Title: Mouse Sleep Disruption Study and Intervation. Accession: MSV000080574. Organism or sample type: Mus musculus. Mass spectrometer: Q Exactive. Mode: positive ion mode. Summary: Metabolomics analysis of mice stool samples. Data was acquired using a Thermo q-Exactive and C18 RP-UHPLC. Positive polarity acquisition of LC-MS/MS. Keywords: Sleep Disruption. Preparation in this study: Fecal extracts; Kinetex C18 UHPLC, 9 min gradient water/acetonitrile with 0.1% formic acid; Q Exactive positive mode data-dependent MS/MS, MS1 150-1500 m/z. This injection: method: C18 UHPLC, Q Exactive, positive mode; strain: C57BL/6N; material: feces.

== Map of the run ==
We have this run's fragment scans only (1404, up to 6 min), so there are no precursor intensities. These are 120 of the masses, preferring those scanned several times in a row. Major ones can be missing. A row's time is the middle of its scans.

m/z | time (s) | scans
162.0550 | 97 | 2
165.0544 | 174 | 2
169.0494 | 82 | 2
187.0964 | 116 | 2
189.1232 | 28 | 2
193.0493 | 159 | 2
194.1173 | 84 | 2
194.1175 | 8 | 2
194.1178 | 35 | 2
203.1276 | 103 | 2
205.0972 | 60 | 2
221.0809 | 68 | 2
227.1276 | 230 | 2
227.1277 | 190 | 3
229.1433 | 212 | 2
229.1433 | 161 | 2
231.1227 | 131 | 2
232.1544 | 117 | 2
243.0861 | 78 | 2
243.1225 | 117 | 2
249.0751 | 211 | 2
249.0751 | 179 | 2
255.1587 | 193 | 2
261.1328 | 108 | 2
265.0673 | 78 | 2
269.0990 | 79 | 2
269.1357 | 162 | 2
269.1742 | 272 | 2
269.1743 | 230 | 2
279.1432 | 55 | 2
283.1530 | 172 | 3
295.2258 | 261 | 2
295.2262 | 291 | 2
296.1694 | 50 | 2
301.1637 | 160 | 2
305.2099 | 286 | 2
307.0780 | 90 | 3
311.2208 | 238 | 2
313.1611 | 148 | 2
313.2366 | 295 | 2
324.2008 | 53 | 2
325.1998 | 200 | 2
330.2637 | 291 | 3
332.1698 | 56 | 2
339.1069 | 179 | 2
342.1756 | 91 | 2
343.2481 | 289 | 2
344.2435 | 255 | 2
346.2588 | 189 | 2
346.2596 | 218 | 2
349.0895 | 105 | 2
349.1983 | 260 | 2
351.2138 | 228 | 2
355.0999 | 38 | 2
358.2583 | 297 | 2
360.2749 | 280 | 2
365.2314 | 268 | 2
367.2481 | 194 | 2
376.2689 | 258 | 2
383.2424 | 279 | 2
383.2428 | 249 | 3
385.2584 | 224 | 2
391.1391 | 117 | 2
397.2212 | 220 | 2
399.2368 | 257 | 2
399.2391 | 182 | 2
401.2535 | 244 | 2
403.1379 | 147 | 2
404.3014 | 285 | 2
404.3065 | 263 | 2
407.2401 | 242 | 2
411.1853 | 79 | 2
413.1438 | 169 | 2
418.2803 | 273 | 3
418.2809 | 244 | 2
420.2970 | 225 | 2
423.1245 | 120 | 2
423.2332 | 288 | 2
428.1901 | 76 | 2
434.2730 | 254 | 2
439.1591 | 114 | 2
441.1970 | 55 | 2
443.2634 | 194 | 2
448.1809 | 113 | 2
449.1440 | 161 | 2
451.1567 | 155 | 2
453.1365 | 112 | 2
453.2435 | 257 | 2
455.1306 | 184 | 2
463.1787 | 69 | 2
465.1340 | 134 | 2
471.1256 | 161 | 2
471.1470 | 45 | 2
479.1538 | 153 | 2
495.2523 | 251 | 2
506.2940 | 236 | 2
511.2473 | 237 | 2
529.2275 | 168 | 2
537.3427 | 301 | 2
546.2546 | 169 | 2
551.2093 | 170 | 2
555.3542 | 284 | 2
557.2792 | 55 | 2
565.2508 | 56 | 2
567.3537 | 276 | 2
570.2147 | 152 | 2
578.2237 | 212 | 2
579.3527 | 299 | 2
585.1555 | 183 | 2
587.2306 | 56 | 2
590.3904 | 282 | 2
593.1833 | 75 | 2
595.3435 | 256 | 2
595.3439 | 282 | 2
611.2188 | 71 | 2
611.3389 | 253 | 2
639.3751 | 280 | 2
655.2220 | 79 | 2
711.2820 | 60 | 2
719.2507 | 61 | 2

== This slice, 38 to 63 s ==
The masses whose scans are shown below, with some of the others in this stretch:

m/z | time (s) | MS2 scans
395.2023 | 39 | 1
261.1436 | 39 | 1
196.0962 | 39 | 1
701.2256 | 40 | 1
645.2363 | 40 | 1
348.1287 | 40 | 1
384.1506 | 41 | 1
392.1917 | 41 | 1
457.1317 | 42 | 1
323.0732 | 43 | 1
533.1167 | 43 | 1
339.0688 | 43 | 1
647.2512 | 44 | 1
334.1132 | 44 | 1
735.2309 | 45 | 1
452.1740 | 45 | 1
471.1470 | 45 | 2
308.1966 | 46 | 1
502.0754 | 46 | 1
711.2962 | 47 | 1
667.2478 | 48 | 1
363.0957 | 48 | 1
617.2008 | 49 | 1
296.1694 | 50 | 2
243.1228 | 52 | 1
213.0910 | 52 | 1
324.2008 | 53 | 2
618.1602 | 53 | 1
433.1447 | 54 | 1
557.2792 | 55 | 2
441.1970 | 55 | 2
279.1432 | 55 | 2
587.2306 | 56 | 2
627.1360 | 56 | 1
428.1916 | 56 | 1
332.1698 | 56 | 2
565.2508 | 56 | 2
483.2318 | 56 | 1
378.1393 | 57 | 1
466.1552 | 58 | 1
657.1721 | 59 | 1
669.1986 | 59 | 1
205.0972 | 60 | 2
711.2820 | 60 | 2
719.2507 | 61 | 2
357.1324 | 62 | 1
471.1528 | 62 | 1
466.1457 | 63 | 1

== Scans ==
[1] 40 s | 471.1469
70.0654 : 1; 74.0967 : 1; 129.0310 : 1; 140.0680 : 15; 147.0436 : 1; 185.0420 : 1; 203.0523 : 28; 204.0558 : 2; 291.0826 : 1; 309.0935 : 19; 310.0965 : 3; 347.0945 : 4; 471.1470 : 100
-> C19H28NaO12+; most likely C19H28O12 as [M+Na]+. No structure assigned. Likely class: Organooxygen compounds.
Peak assignments: m/z 471.1470 C19H28NaO12+ precursor; m/z 347.0945 C12H20NaO10+; m/z 309.0935 C13H18NaO7+; m/z 291.0826 C13H16NaO6+; m/z 203.0523 C6H12NaO6+; m/z 147.0436 C9H7O2+; m/z 129.0310 C7H6NaO+

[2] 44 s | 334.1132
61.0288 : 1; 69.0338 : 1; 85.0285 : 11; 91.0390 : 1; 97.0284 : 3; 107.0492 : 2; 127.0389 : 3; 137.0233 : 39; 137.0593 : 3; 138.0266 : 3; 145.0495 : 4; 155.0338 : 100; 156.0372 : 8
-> C13H20NO9+; most likely C13H16O9 as [M+NH4]+. No structure assigned.
Peak assignments: m/z 155.0338 C7H7O4+; m/z 145.0495 C6H9O4+; m/z 137.0233 C7H5O3+; m/z 85.0285 C4H5O2+
Possible structures for C13H16O9 [M+NH4]+ (probability): 0.04 2,3-dihydroxybenzoic acid 3-O-glucoside, O=C(O)c1cccc(OC2OC(CO)C(O)C(O)C2O)c1O; 0.03 2,5-dihydroxybenzoic acid 2-O-glucoside, O=C(O)c1cc(O)ccc1OC1OC(CO)C(O)C(O)C1O; 0.03 gentisic acid 5-O-beta-glucoside, O=C(O)c1cc(OC2OC(CO)C(O)C(O)C2O)ccc1O; 0.90 not listed

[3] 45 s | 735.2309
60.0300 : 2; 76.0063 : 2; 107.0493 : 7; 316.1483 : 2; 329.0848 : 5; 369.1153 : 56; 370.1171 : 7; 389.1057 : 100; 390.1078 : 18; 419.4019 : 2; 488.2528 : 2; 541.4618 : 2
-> Ion formula probably C28H35N10O14+. Another ion of the same compound would help confirm this.
Peak assignments: m/z 107.0493 C7H7O+

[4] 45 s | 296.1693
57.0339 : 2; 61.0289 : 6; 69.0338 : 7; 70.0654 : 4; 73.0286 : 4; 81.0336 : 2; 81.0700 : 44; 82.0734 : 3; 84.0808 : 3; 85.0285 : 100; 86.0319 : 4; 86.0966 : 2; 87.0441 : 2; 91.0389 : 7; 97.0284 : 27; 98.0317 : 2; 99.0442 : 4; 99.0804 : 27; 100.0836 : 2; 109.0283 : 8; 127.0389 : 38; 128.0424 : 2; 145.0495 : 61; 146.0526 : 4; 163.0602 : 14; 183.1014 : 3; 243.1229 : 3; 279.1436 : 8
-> C12H26NO7+; most likely C12H22O7 as [M+NH4]+. No structure assigned. Likely class: Organooxygen compounds.
Peak assignments: m/z 279.1436 C12H23O7+ loss of NH3; m/z 163.0602 C6H11O5+; m/z 145.0495 C6H9O4+; m/z 127.0389 C6H7O3+; m/z 109.0283 C6H5O2+; m/z 99.0804 C6H11O+; m/z 99.0442 C5H7O2+; m/z 97.0284 C5H5O2+; m/z 91.0389 C3H7O3+; m/z 85.0285 C4H5O2+; m/z 81.0700 C6H9+; m/z 69.0338 C4H5O+; m/z 61.0289 C2H5O2+
Possible structures for C12H22O7 [M+NH4]+ (probability): 0.14 OCC1OC(OC2CCCCC2O)C(O)C(O)C1O (in silico); 0.10 OCC1OC(OC2CCC(O)CC2)C(O)C(O)C1O; 0.76 not listed

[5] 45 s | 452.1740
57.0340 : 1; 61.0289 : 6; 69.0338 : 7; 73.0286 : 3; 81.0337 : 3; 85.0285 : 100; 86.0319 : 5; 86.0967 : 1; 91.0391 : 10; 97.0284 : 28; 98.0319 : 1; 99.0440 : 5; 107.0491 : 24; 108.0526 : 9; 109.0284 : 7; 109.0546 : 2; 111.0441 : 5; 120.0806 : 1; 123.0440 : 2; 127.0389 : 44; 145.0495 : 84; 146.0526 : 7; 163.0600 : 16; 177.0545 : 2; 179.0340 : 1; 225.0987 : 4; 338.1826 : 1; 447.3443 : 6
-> C18H30NO12+; most likely C18H26O12 as [M+NH4]+. No structure assigned. Likely class: Organooxygen compounds.
Peak assignments: m/z 163.0600 C6H11O5+; m/z 145.0495 C6H9O4+; m/z 127.0389 C6H7O3+; m/z 111.0441 C6H7O2+; m/z 109.0284 C6H5O2+; m/z 107.0491 C7H7O+; m/z 99.0440 C5H7O2+; m/z 97.0284 C5H5O2+; m/z 91.0391 C3H7O3+; m/z 85.0285 C4H5O2+; m/z 69.0338 C4H5O+; m/z 61.0289 C2H5O2+
Possible structures for C18H26O12 [M+NH4]+ (probability): 0.07 OCC1OC(OCC2OC(Oc3ccc(O)cc3)C(O)C(O)C2O)C(O)C(O)C1O; 0.05 OCC1OC(OC2C(Oc3ccc(O)cc3)OC(CO)C(O)C2O)C(O)C(O)C1O; 0.88 not listed

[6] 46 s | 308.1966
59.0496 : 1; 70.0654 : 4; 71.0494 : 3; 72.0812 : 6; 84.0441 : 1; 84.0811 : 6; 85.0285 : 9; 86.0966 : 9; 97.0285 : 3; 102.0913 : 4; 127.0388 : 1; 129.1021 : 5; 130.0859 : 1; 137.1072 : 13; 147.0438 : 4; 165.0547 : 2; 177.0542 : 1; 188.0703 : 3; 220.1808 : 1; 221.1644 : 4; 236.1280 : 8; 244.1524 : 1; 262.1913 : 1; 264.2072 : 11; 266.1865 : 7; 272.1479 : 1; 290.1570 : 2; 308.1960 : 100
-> Composition C16H26N3O3+; not identified further.
Peak assignments: m/z 308.1960 C16H26N3O3+ precursor; m/z 266.1865 C14H24N3O2+ loss of C2H2O; m/z 264.2072 C15H26N3O+ loss of CO2; m/z 262.1913 C15H24N3O+ loss of CH2O2; m/z 236.1280 C13H18NO3+ loss of C3H8N2; m/z 221.1644 C13H21N2O+ loss of C3H5NO2; m/z 220.1808 C13H22N3+ loss of C3H4O3; m/z 177.0542 C10H9O3+; m/z 165.0547 C9H9O3+; m/z 147.0438 C9H7O2+; m/z 137.1072 C8H13N2+; m/z 130.0859 C6H12NO2+; m/z 129.1021 C6H13N2O+; m/z 127.0388 C6H7O3+; m/z 102.0913 C5H12NO+; m/z 97.0285 C5H5O2+; m/z 86.0966 C5H12N+; m/z 85.0285 C4H5O2+; m/z 84.0811 C5H10N+; m/z 84.0441 C4H6NO+; m/z 72.0812 C4H10N+; m/z 71.0494 C4H7O+; m/z 70.0654 C4H8N+; m/z 59.0496 C3H7O+

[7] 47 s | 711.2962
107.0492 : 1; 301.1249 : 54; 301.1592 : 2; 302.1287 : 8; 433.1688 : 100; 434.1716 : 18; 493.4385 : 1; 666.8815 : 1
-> Ranked ion formulas (unconfirmed): C36H48NaO13+, score 0.09.

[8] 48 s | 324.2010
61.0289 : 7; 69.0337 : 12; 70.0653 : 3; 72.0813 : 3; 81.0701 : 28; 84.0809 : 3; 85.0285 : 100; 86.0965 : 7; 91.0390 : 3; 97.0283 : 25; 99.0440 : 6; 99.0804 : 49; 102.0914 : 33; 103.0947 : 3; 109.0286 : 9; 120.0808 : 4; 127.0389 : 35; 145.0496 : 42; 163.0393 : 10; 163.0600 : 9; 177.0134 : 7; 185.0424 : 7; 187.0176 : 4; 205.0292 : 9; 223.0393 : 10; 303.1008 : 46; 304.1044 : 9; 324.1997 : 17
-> Small ions: 109.0286 C6H5O2+, 86.0965 C5H12N+, 85.0285 C4H5O2+, 81.0701 C6H9+, 69.0337 C4H5O+, 61.0289 C2H5O2+.

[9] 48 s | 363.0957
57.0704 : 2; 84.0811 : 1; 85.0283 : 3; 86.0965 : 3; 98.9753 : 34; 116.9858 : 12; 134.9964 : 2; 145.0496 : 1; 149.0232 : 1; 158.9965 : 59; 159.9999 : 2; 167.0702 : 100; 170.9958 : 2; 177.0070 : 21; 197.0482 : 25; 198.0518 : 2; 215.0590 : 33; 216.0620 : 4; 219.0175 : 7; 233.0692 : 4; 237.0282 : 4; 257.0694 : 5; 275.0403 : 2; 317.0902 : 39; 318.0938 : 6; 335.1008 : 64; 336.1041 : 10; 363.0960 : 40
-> Precursor loses CO to 335.1008, CH2O2 to 317.0902. Ranked ion formulas (unconfirmed): C11H25O9P2+, score 0.35; C14H20ClN2O7+, score 0.12.

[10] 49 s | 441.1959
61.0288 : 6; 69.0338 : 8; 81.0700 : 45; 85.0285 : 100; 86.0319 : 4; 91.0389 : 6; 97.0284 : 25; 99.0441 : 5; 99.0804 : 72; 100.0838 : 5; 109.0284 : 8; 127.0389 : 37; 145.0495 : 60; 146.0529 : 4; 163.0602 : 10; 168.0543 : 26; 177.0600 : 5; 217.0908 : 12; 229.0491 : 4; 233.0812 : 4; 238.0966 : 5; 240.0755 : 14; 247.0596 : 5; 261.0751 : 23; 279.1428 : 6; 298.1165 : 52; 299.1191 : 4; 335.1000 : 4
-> C18H33O12+; most likely C18H32O12 as [M+H]+. No structure assigned.
Peak assignments: m/z 279.1428 C12H23O7+; m/z 233.0812 C13H13O4+; m/z 229.0491 C13H9O4+; m/z 163.0602 C6H11O5+; m/z 145.0495 C6H9O4+; m/z 127.0389 C6H7O3+; m/z 109.0284 C6H5O2+; m/z 99.0804 C6H11O+; m/z 99.0441 C5H7O2+; m/z 97.0284 C5H5O2+; m/z 91.0389 C3H7O3+; m/z 85.0285 C4H5O2+; m/z 81.0700 C6H9+; m/z 69.0338 C4H5O+; m/z 61.0288 C2H5O2+

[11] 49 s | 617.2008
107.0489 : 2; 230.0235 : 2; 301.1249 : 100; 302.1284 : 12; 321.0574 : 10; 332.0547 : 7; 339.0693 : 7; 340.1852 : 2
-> Ranked ion formulas (unconfirmed): C22H37N2O18+, score 0.14.

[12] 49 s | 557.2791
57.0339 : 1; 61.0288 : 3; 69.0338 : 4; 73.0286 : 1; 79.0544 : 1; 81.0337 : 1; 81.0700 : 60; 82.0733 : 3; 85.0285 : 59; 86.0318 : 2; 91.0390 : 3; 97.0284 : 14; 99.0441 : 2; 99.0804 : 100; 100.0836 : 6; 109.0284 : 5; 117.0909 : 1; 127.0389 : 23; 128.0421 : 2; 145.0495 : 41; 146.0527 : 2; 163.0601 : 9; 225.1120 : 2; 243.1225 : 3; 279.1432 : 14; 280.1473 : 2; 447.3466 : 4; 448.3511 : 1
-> Appears at about the same time as scan 4, and together they fit one molecule, C12H22O7, as [M+NH4]+ there and [2M+H]+ here. The ion is then C24H45O14+.
Peak assignments: m/z 279.1432 C12H23O7+; m/z 163.0601 C6H11O5+; m/z 145.0495 C6H9O4+; m/z 127.0389 C6H7O3+; m/z 109.0284 C6H5O2+; m/z 99.0804 C6H11O+; m/z 97.0284 C5H5O2+; m/z 85.0285 C4H5O2+; m/z 81.0700 C6H9+

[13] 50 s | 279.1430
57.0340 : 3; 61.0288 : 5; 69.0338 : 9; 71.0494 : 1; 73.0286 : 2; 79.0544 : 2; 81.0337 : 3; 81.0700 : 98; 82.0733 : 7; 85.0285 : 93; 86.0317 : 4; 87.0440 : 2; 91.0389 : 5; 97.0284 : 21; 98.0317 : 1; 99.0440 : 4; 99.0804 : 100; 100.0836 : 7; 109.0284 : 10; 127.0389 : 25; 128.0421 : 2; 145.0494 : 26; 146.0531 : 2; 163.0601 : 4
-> C12H23O7+; most likely C12H22O7 as [M+H]+. No structure assigned. Likely class: Organooxygen compounds.
Peak assignments: m/z 145.0494 C6H9O4+; m/z 127.0389 C6H7O3+; m/z 109.0284 C6H5O2+; m/z 99.0804 C6H11O+; m/z 99.0440 C5H7O2+; m/z 97.0284 C5H5O2+; m/z 91.0389 C3H7O3+; m/z 85.0285 C4H5O2+; m/z 81.0700 C6H9+; m/z 69.0338 C4H5O+; m/z 61.0288 C2H5O2+
Possible structures for C12H22O7 [M+H]+ (probability): 0.14 OCC1OC(OC2CCC(O)CC2)C(O)C(O)C1O; 0.09 OCC1OC(OC2CCCCC2O)C(O)C(O)C1O (in silico); 0.77 not listed

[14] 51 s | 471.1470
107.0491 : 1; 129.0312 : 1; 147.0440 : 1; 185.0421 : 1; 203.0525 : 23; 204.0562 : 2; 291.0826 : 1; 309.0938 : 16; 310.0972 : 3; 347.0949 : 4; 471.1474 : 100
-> C19H28NaO12+; most likely C19H28O12 as [M+Na]+. No structure assigned. Likely class: Organooxygen compounds.
Peak assignments: m/z 471.1474 C19H28NaO12+ precursor; m/z 347.0949 C12H20NaO10+; m/z 309.0938 C13H18NaO7+; m/z 291.0826 C13H16NaO6+; m/z 203.0525 C6H12NaO6+; m/z 147.0440 C9H7O2+; m/z 129.0312 C7H6NaO+

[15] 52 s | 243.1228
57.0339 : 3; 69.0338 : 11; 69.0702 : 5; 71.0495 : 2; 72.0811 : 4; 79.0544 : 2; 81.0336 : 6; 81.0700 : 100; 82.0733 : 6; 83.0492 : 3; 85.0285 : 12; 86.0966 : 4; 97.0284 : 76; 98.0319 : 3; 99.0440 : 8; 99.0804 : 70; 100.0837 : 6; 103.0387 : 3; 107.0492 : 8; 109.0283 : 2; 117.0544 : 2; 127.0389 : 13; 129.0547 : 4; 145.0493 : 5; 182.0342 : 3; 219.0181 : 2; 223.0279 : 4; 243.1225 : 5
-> Comes out with scan 13, and together they fit one molecule, C12H22O7, as [M+H]+ there and [M+H-2H2O]+ here. So this ion is probably C12H19O5+.
Peak assignments: m/z 243.1225 C12H19O5+ precursor; m/z 145.0493 C6H9O4+ loss of C6H10O; m/z 129.0547 C6H9O3+; m/z 127.0389 C6H7O3+; m/z 107.0492 C7H7O+; m/z 99.0804 C6H11O+; m/z 99.0440 C5H7O2+; m/z 97.0284 C5H5O2+; m/z 85.0285 C4H5O2+; m/z 81.0700 C6H9+; m/z 81.0336 C5H5O+; m/z 69.0702 C5H9+; m/z 69.0338 C4H5O+
Possible structures (probability): 0.14 2-(4-formyl-1,5-dioxaspiro[5.5]undecan-2-yl)acetic acid, O=CC1CC(CC(=O)O)OC2(CCCCC2)O1 as [M+H]+; 0.11 OC1C(C2CO2)OC2OC3(CCCCC3)OC21 as [M+H]+; 0.04 OCC(O)C1OC2OC3(CCCCC3)OC2C1O as [M+H-H2O]+; 0.04 2-hex-5-ynoxy-6-(hydroxymethyl)oxane-3,4,5-triol, C#CCCCCOC1OC(CO)C(O)C(O)C1O as [M+H-H2O]+; 0.67 not listed

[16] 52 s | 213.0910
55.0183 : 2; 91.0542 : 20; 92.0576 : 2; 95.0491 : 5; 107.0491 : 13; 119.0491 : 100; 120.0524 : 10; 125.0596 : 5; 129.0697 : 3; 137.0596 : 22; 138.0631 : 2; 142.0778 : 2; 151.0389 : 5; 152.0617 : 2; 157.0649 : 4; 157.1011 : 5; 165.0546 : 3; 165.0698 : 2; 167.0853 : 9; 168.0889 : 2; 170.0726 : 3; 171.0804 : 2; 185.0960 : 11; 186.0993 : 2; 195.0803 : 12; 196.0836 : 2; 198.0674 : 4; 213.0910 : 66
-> Composition C14H13O2+; not identified further.
Peak assignments: m/z 213.0910 C14H13O2+ precursor; m/z 195.0803 C14H11O+ loss of H2O; m/z 185.0960 C13H13O+ loss of CO; m/z 167.0853 C13H11+ loss of CH2O2; m/z 157.1011 C12H13+ loss of C2O2; m/z 157.0649 C11H9O+ loss of C3H4O; m/z 137.0596 C8H9O2+ loss of C6H4; m/z 125.0596 C7H9O2+ loss of C7H4; m/z 119.0491 C8H7O+ loss of C6H6O; m/z 107.0491 C7H7O+; m/z 95.0491 C6H7O+; m/z 91.0542 C7H7+

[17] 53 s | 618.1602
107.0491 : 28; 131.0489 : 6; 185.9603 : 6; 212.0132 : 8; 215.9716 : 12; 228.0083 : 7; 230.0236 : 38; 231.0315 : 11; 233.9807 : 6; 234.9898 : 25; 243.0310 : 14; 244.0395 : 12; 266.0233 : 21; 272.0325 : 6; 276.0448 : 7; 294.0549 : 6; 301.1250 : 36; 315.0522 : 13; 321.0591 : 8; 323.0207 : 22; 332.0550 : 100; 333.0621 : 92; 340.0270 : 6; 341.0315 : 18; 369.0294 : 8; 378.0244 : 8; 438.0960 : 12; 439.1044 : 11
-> Precursor loses C6H12O6 to 438.0960. Ranked ion formulas (unconfirmed): C33H32NO7S2+, score 0.25.

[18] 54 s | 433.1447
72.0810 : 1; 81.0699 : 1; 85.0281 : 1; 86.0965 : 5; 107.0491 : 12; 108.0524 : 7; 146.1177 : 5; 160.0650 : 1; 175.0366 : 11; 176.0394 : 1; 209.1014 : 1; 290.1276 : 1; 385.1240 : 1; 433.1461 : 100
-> Small ions: 146.1177 C7H16NO2+, 86.0965 C5H12N+, 85.0281 C4H5O2+, 81.0699 C6H9+, 72.0810 C4H10N+. Commonly read as 86.0965 (leucine or isoleucine immonium), though other structures fit.

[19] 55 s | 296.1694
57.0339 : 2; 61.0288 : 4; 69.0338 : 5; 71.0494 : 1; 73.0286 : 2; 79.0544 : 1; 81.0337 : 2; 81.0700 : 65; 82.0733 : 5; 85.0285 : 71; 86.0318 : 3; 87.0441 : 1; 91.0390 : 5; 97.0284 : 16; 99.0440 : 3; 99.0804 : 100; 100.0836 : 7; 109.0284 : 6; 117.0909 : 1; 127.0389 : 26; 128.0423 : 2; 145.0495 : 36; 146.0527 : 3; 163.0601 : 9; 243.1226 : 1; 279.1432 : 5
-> C12H26NO7+; most likely C12H22O7 as [M+NH4]+. No structure assigned. Likely class: Organooxygen compounds.
Peak assignments: m/z 279.1432 C12H23O7+ loss of NH3; m/z 163.0601 C6H11O5+; m/z 145.0495 C6H9O4+; m/z 127.0389 C6H7O3+; m/z 109.0284 C6H5O2+; m/z 99.0804 C6H11O+; m/z 97.0284 C5H5O2+; m/z 91.0390 C3H7O3+; m/z 85.0285 C4H5O2+; m/z 81.0700 C6H9+; m/z 69.0338 C4H5O+
Possible structures for C12H22O7 [M+NH4]+ (probability): 0.14 OCC1OC(OC2CCCCC2O)C(O)C(O)C1O (in silico); 0.10 OCC1OC(OC2CCC(O)CC2)C(O)C(O)C1O; 0.76 not listed

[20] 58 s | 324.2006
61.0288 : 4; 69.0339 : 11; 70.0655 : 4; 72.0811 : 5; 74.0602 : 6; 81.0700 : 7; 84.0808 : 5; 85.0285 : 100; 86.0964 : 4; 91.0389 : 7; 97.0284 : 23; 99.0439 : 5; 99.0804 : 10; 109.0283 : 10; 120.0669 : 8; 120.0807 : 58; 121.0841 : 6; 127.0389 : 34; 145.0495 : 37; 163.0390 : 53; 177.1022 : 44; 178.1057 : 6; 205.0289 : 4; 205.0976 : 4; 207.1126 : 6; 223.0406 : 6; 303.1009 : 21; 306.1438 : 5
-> Small ions: 120.0807 C8H10N+, 91.0389 C3H7O3+, 85.0285 C4H5O2+, 81.0700 C6H9+, 74.0602 C3H8NO+, 69.0339 C4H5O+. Commonly read as 120.0807 (phenylalanine immonium), though other structures fit.

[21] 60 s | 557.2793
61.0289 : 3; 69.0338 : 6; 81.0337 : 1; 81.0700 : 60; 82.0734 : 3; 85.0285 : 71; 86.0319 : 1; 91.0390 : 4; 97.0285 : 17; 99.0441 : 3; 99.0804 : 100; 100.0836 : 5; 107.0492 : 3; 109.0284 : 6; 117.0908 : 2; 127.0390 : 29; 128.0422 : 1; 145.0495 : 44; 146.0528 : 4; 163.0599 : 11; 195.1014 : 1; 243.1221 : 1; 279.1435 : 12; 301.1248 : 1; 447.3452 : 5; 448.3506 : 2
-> This mass peaks at the same time as that of scan 4, and together they fit one molecule, C12H22O7, as [M+NH4]+ there and [2M+H]+ here. So this ion is probably C24H45O14+.
Peak assignments: m/z 279.1435 C12H23O7+; m/z 163.0599 C6H11O5+; m/z 145.0495 C6H9O4+; m/z 127.0390 C6H7O3+; m/z 109.0284 C6H5O2+; m/z 99.0804 C6H11O+; m/z 97.0285 C5H5O2+; m/z 85.0285 C4H5O2+; m/z 81.0700 C6H9+; m/z 69.0338 C4H5O+

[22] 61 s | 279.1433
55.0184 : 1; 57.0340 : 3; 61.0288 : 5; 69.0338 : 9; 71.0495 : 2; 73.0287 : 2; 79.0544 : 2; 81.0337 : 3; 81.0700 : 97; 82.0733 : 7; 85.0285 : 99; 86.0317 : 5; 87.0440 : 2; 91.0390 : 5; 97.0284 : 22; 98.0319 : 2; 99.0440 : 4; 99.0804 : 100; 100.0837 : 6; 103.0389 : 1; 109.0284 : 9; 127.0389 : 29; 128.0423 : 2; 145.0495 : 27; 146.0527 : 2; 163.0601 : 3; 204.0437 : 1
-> C12H23O7+; most likely C12H22O7 as [M+H]+. No structure assigned. Likely class: Organooxygen compounds.
Peak assignments: m/z 145.0495 C6H9O4+; m/z 127.0389 C6H7O3+; m/z 109.0284 C6H5O2+; m/z 99.0804 C6H11O+; m/z 99.0440 C5H7O2+; m/z 97.0284 C5H5O2+; m/z 91.0390 C3H7O3+; m/z 85.0285 C4H5O2+; m/z 81.0700 C6H9+; m/z 69.0338 C4H5O+; m/z 61.0288 C2H5O2+
Possible structures for C12H22O7 [M+H]+ (probability): 0.14 OCC1OC(OC2CCC(O)CC2)C(O)C(O)C1O; 0.09 OCC1OC(OC2CCCCC2O)C(O)C(O)C1O (in silico); 0.77 not listed

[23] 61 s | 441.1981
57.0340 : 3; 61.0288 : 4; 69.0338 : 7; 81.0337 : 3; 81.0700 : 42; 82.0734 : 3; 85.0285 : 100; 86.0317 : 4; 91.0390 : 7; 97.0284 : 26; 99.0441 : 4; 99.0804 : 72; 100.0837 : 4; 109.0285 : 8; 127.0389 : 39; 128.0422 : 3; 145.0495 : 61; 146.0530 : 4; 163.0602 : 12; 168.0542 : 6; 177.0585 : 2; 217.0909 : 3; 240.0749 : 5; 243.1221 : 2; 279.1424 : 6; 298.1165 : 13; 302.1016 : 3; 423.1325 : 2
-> C18H33O12+; most likely C18H32O12 as [M+H]+. No structure assigned.
Peak assignments: m/z 279.1424 C12H23O7+; m/z 163.0602 C6H11O5+; m/z 145.0495 C6H9O4+; m/z 127.0389 C6H7O3+; m/z 109.0285 C6H5O2+; m/z 99.0804 C6H11O+; m/z 99.0441 C5H7O2+; m/z 97.0284 C5H5O2+; m/z 91.0390 C3H7O3+; m/z 85.0285 C4H5O2+; m/z 81.0700 C6H9+; m/z 69.0338 C4H5O+; m/z 61.0288 C2H5O2+

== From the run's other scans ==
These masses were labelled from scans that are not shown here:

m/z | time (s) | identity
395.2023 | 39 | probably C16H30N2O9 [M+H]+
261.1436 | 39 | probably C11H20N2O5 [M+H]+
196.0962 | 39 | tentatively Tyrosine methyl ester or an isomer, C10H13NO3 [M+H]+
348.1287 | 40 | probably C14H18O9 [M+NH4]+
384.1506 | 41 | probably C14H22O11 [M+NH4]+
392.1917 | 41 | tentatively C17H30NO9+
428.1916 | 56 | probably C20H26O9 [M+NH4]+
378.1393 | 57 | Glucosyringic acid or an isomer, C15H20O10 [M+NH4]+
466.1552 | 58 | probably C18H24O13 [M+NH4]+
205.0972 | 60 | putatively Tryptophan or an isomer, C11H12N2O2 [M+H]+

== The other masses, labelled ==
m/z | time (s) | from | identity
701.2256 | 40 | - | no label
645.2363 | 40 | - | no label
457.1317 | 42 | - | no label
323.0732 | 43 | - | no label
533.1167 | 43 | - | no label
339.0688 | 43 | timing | probably [M+Na]+ of the molecule that gives 334.1132 (C13H16O9)
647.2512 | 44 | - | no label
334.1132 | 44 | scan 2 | probably C13H16O9 [M+NH4]+
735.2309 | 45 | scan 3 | tentatively C28H35N10O14+
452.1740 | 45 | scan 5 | probably C18H26O12 [M+NH4]+
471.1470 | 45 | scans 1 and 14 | probably C19H28O12 [M+Na]+
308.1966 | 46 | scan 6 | C16H26N3O3+
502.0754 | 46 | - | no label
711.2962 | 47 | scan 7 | no label
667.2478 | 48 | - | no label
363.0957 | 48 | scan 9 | no label
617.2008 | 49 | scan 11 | no label
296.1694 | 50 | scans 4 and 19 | probably C12H22O7 [M+NH4]+
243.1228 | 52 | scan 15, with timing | probably [M+H-2H2O]+ of the molecule that gives 279.1432 (C12H22O7)
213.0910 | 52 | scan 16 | C14H13O2+
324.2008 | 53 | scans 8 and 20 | no label
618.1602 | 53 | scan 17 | no label
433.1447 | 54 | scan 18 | no label
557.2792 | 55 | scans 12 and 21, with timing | probably [2M+H]+ of the molecule that gives 279.1432 (C12H22O7)
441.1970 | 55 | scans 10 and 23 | probably C18H32O12 [M+H]+
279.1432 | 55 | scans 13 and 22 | probably C12H22O7 [M+H]+
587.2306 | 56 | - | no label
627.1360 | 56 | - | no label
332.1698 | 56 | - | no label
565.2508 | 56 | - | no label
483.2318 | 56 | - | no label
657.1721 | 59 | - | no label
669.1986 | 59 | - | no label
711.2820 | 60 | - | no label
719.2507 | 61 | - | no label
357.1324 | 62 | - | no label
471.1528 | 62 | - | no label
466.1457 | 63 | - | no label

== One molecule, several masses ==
- At 44 s, 2 masses probably come from one molecule, C13H16O9: 334.1132 [M+NH4]+ and 339.0688 [M+Na]+.
- At 55 s, 3 masses probably come from one molecule, C12H22O7: 279.1432 [M+H]+, 243.1228 [M+H-2H2O]+ and 557.2792 [2M+H]+.